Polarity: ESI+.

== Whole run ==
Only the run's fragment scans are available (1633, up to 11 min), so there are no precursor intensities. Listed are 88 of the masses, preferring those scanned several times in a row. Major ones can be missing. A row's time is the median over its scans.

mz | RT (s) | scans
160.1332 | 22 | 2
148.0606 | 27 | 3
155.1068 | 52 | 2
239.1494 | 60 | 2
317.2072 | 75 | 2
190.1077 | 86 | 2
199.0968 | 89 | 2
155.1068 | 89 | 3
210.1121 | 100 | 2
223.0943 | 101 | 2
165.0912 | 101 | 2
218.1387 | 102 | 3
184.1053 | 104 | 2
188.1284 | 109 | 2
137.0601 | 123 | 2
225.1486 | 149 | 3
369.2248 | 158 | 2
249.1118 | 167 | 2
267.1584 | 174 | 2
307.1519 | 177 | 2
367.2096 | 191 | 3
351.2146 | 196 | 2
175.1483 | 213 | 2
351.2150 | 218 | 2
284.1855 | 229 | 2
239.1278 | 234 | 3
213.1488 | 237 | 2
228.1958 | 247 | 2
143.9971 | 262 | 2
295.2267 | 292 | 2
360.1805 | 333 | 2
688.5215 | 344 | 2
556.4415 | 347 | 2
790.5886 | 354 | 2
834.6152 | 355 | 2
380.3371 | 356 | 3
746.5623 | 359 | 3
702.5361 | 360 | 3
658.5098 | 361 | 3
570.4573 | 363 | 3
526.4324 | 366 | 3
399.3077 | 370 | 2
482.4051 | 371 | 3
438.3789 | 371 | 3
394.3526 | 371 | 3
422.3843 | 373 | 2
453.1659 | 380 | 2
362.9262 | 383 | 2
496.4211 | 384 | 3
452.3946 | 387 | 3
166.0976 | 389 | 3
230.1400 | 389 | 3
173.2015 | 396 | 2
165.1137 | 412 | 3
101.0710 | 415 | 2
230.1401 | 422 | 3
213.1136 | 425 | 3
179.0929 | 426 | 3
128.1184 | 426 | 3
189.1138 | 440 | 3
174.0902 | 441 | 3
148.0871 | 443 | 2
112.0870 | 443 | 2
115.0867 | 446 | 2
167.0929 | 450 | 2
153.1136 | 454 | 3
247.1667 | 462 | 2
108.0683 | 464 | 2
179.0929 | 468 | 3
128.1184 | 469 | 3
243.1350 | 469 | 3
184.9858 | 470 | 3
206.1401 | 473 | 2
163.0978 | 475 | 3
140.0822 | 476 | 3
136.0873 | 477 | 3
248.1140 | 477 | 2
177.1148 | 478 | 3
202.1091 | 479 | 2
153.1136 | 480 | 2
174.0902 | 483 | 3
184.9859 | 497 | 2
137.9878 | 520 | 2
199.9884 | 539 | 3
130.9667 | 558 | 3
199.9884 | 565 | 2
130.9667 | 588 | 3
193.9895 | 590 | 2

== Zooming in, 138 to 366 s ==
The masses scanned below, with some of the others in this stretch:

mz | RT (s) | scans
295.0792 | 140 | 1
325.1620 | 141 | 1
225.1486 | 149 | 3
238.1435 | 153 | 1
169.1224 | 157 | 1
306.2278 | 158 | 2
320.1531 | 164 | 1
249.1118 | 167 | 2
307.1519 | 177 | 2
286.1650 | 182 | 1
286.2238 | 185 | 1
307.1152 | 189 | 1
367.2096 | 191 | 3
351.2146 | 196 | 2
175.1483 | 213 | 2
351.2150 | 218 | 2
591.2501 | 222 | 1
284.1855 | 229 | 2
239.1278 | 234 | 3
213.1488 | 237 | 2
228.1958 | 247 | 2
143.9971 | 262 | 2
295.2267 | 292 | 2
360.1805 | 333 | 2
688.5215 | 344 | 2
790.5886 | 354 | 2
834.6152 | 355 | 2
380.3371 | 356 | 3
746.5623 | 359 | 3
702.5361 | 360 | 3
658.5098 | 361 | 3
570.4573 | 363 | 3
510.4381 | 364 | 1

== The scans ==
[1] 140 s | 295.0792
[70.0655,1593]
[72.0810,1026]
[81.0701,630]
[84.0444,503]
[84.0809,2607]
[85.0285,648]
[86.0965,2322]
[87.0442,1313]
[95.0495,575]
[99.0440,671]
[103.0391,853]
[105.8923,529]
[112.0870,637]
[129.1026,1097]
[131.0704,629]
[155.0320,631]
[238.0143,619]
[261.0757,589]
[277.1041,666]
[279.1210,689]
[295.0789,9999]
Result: Fragments with one fitting formula: 131.0704 C6H11O3+, 129.1026 C6H13N2O+, 112.0870 C5H10N3+, 103.0391 C4H7O3+, 99.0440 C5H7O2+, 95.0495 C6H7O+, 87.0442 C4H7O2+, 86.0965 C5H12N+, 85.0285 C4H5O2+, 84.0809 C5H10N+, 84.0444 C4H6NO+, 81.0701 C6H9+, 72.0810 C4H10N+, 70.0655 C4H8N+. Possible markers: 86.0965 (leucine or isoleucine immonium), 84.0809 (lysine or pipecolate immonium), 84.0444 (glutamate or glutamine fragment).

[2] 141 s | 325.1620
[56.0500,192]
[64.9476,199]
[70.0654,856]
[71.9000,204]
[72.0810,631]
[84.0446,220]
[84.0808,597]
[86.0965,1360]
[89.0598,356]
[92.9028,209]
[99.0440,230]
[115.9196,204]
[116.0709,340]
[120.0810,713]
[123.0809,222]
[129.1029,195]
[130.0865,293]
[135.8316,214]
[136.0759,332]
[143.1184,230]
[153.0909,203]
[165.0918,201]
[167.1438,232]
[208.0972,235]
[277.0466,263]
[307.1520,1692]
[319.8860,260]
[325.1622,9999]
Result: Tentative composition C13H21N6O4+. (p = 0.55).
Possible structures for C13H20N6O4 [M+H]+ (probability): CCN(CC)CC1CN(N=Cc2ncc([N+](=O)[O-])n2C)C(=O)O1, p=0.15 | CCN(CC)CCN=C1N[NH+]([O-])c2cc([N+](=O)[O-])ccc2[NH+]1[O-], p=0.03 | other, p=0.82
Peak assignments: 56.0500 C3H6N+ | 70.0654 C4H8N+ | 72.0810 C4H10N+ | 84.0446 C4H6NO+ | 84.0808 C5H10N+ | 86.0965 C5H12N+ | 89.0598 C4H9O2+ | 99.0440 C5H7O2+ | 116.0709 C5H10NO2+ | 120.0810 C8H10N+ | 123.0809 C8H11O+ | 129.1029 C6H13N2O+ | 130.0865 C6H12NO2+ | 136.0759 C8H10NO+ | 143.1184 C7H15N2O+ | 153.0909 C9H13O2+ | 307.1520 C13H19N6O3+ loss of H2O | 325.1622 precursor

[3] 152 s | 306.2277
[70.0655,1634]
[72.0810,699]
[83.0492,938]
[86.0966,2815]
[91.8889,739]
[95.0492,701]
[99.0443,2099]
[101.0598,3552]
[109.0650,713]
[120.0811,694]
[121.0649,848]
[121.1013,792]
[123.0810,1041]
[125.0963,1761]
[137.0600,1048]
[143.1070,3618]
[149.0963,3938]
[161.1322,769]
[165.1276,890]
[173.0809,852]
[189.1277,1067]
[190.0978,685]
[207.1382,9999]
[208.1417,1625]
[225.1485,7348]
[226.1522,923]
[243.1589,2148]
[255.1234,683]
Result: Ion formula C15H32NO5+; adduct and structure open. (p = 0.93).
Peak assignments: 83.0492 C5H7O+ | 95.0492 C6H7O+ | 99.0443 C5H7O2+ | 101.0598 C5H9O2+ | 109.0650 C7H9O+ | 121.0649 C8H9O+ | 121.1013 C9H13+ | 123.0810 C8H11O+ | 125.0963 C8H13O+ | 137.0600 C8H9O2+ | 143.1070 C8H15O2+ | 149.0963 C10H13O+ | 161.1322 C12H17+ | 165.1276 C11H17O+ | 189.1277 C13H17O+ | 207.1382 C13H19O2+ | 225.1485 C13H21O3+ | 243.1589 C13H23O4+

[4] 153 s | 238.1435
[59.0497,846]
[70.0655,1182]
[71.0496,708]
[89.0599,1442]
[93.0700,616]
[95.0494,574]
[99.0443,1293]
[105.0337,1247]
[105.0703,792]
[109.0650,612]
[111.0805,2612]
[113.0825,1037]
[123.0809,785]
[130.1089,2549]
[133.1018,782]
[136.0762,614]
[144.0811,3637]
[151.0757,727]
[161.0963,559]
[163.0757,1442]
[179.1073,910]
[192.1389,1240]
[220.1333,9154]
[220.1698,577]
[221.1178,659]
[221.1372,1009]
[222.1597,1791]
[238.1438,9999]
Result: Ion formula C13H20NO3+; adduct and structure open. (p = 0.98).
Peak assignments: 59.0497 C3H7O+ | 70.0655 C4H8N+ | 71.0496 C4H7O+ | 93.0700 C7H9+ | 95.0494 C6H7O+ | 99.0443 C5H7O2+ | 105.0337 C7H5O+ | 105.0703 C8H9+ | 109.0650 C7H9O+ | 111.0805 C7H11O+ | 123.0809 C8H11O+ | 133.1018 C10H13+ | 136.0762 C8H10NO+ | 144.0811 C10H10N+ | 151.0757 C9H11O2+ loss of C4H9NO | 161.0963 C11H13O+ loss of C2H7NO2 | 163.0757 C10H11O2+ loss of C3H9NO | 179.1073 C11H15O2+ loss of C2H5NO | 192.1389 C12H18NO+ loss of CH2O2 | 220.1333 C13H18NO2+ loss of H2O | 221.1178 C13H17O3+ loss of NH3 | 238.1438 precursor

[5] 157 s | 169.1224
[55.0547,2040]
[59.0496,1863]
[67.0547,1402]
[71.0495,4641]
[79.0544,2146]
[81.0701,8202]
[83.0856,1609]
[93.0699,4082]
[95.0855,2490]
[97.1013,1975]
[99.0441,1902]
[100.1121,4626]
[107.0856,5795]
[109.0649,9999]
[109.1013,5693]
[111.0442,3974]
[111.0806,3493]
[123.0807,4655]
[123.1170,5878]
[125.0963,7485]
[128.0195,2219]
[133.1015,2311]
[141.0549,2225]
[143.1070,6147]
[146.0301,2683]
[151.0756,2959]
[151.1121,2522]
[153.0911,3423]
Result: Likely formula C10H16O2 ([M+H]+, ion C10H17O2+). (p = 0.88).
Possible structures for C10H16O2 [M+H]+ (probability): diosphenol, CC1=C(O)C(=O)C(C(C)C)CC1, p=0.10 | Geranic acid, CC(C)=CCCC(C)=CC(=O)O, p=0.05 | Massoia lactone, CCCCCC1CC=CC(=O)O1, p=0.04 | other, p=0.81
Peak assignments: 55.0547 C4H7+ | 59.0496 C3H7O+ | 67.0547 C5H7+ | 71.0495 C4H7O+ loss of C6H10O | 79.0544 C6H7+ loss of C4H10O2 | 81.0701 C6H9+ loss of C4H8O2 | 83.0856 C6H11+ loss of C4H6O2 | 93.0699 C7H9+ loss of C3H8O2 | 95.0855 C7H11+ loss of C3H6O2 | 97.1013 C7H13+ loss of C3H4O2 | 99.0441 C5H7O2+ loss of C5H10 | 107.0856 C8H11+ loss of C2H6O2 | 109.0649 C7H9O+ loss of C3H8O | 109.1013 C8H13+ loss of C2H4O2 | 111.0442 C6H7O2+ loss of C4H10 | 111.0806 C7H11O+ loss of C3H6O | 123.0807 C8H11O+ loss of C2H6O | 123.1170 C9H15+ loss of CH2O2 | 125.0963 C8H13O+ loss of C2H4O | 133.1015 C10H13+ loss of 2 H2O | 143.1070 C8H15O2+ loss of C2H2 | 151.1121 C10H15O+ loss of H2O | 153.0911 C9H13O2+ loss of CH4

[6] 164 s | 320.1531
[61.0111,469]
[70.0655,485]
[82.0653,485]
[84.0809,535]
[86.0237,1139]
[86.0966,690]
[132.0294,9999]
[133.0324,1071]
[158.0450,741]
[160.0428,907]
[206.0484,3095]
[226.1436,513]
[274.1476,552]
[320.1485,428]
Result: Likely formula C14H25NO5S ([M+H]+, ion C14H26NO5S+). (p = 0.93). Likely class: Carboxylic acids and derivatives.
Possible structures for C14H25NO5S [M+H]+ (probability): CCCCCC(=O)CC(NC(CCSC)C(=O)O)C(=O)O (in silico), p=0.17 | other, p=0.83
Peak assignments: 61.0111 C2H5S+ | 70.0655 C4H8N+ | 82.0653 C5H8N+ | 84.0809 C5H10N+ | 86.0237 C3H4NO2+ | 86.0966 C5H12N+ | 132.0294 C4H6NO4+ | 158.0450 C6H8NO4+ | 160.0428 C6H10NO2S+ | 206.0484 C7H12NO4S+ | 226.1436 C12H20NO3+ loss of C2H6O2S | 274.1476 C13H24NO3S+ loss of CH2O2

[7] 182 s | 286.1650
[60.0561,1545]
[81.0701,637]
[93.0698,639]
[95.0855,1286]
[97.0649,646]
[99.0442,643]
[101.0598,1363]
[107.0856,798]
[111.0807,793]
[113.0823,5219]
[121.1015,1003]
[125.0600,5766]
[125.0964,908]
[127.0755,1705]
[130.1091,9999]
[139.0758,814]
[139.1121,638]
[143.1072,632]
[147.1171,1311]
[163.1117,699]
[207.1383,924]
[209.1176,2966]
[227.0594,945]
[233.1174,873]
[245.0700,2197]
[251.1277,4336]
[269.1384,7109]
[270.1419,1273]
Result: Likely formula C14H20O5 ([M+NH4]+, ion C14H24NO5+). (p = 0.94).
Peak assignments: 81.0701 C6H9+ | 93.0698 C7H9+ | 95.0855 C7H11+ | 97.0649 C6H9O+ | 99.0442 C5H7O2+ | 101.0598 C5H9O2+ | 107.0856 C8H11+ | 111.0807 C7H11O+ | 121.1015 C9H13+ | 125.0600 C7H9O2+ | 125.0964 C8H13O+ | 127.0755 C7H11O2+ | 139.0758 C8H11O2+ | 139.1121 C9H15O+ | 143.1072 C8H15O2+ | 147.1171 C11H15+ | 163.1117 C11H15O+ | 207.1383 C13H19O2+ loss of CH5NO3 | 209.1176 C12H17O3+ loss of C2H7NO2 | 233.1174 C14H17O3+ loss of 2 H2O + NH3 | 251.1277 C14H19O4+ loss of H2O + NH3 | 269.1384 C14H21O5+ loss of NH3

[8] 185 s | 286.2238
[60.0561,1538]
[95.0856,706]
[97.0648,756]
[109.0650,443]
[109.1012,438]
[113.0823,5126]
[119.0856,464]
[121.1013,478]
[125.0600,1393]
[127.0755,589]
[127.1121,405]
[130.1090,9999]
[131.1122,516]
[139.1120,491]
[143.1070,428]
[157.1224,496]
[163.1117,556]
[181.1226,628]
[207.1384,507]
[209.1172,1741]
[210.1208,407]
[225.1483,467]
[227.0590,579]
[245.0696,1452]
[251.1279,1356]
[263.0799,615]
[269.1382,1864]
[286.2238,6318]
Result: Fragments with one fitting formula: 113.0823 C4H9N4+, 95.0856 C7H11+. Formula candidates: C13H28N5O2+, score 0.12.

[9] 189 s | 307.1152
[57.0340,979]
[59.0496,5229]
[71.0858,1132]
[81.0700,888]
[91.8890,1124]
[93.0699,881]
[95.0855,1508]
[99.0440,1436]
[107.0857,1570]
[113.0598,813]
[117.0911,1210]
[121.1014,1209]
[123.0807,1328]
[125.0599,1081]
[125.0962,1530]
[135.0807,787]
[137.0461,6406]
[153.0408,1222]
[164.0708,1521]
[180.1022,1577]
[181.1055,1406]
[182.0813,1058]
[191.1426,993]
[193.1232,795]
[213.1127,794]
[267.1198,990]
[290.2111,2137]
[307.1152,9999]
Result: Fragments with one fitting formula: 137.0461 C5H5N4O+, 135.0807 C9H11O+, 125.0962 C8H13O+, 125.0599 C7H9O2+, 123.0807 C8H11O+, 121.1014 C9H13+, 117.0911 C6H13O2+, 113.0598 C6H9O2+, 107.0857 C8H11+, 99.0440 C5H7O2+, 95.0855 C7H11+, 93.0699 C7H9+, 81.0700 C6H9+, 71.0858 C5H11+, 59.0496 C3H7O+, 57.0340 C3H5O+.

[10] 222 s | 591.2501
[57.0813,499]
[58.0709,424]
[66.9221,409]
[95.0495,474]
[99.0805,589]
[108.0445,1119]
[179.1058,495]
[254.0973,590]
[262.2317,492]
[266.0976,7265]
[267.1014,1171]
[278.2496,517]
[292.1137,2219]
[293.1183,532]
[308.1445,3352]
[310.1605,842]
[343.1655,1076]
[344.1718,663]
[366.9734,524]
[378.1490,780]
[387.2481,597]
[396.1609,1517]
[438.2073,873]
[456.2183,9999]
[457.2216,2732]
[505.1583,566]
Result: Likely formula C33H35FN2O7 ([M+H]+, ion C33H36FN2O7+). (p = 0.96). Likely class: Pyrroles.
Peak assignments: 99.0805 C6H11O+ | 108.0445 C6H6NO+ | 292.1137 C19H15FNO+ | 344.1718 C16H26NO7+ | 378.1490 C26H20NO2+ | 387.2481 C28H32F+

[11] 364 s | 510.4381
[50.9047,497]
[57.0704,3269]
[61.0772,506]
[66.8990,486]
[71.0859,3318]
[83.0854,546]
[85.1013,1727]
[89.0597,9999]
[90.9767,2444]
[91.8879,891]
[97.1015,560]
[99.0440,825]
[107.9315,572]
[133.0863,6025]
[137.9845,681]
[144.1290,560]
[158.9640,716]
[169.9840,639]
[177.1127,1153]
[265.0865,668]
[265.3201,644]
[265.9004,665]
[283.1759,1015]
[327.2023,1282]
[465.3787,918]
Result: Tentatively CCCCCCCCCCCCCCCOCCOCCOCCOCCOCCOCCO or a related isomer (C27H56O7, [M+NH4]+). (p = 0.62).
Peak assignments: 57.0704 C4H9+ | 71.0859 C5H11+ | 83.0854 C6H11+ | 85.1013 C6H13+ | 97.1015 C7H13+ | 99.0440 C5H7O2+ | 283.1759 C12H27O7+ | 465.3787 C25H53O7+ loss of C2H7N

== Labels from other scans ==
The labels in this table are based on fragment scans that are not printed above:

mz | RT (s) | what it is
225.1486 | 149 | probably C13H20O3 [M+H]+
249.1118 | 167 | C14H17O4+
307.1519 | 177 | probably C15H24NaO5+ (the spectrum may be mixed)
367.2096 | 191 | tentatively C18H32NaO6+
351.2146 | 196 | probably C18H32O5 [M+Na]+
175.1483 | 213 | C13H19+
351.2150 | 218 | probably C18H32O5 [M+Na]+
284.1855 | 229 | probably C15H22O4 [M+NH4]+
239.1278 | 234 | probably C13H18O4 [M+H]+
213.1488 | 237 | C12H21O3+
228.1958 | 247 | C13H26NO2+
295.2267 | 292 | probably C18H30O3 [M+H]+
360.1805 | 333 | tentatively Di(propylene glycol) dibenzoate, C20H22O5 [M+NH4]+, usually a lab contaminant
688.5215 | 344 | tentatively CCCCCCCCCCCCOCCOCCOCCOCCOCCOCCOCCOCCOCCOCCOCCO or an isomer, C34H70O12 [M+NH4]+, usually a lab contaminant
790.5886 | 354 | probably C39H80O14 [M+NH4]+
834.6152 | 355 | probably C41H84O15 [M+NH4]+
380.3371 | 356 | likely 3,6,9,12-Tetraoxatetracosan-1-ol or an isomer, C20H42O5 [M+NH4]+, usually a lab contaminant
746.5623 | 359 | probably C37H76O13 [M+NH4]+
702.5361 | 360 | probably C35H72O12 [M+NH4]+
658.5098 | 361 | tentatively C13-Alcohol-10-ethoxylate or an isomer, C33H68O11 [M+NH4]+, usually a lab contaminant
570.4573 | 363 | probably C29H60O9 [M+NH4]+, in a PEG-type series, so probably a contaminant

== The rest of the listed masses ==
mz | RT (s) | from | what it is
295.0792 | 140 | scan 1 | unassigned
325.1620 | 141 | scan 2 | tentatively C13H21N6O4+
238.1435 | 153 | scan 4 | C13H20NO3+
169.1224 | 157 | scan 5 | probably C10H16O2 [M+H]+
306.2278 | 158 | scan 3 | C15H32NO5+
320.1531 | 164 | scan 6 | probably C14H25NO5S [M+H]+
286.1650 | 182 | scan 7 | probably C14H20O5 [M+NH4]+
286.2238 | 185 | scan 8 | unassigned
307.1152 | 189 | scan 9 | unassigned
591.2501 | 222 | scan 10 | probably C33H35FN2O7 [M+H]+
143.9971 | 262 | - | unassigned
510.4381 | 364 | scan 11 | tentatively CCCCCCCCCCCCCCCOCCOCCOCCOCCOCCOCCO or an isomer, C27H56O7 [M+NH4]+, usually a lab contaminant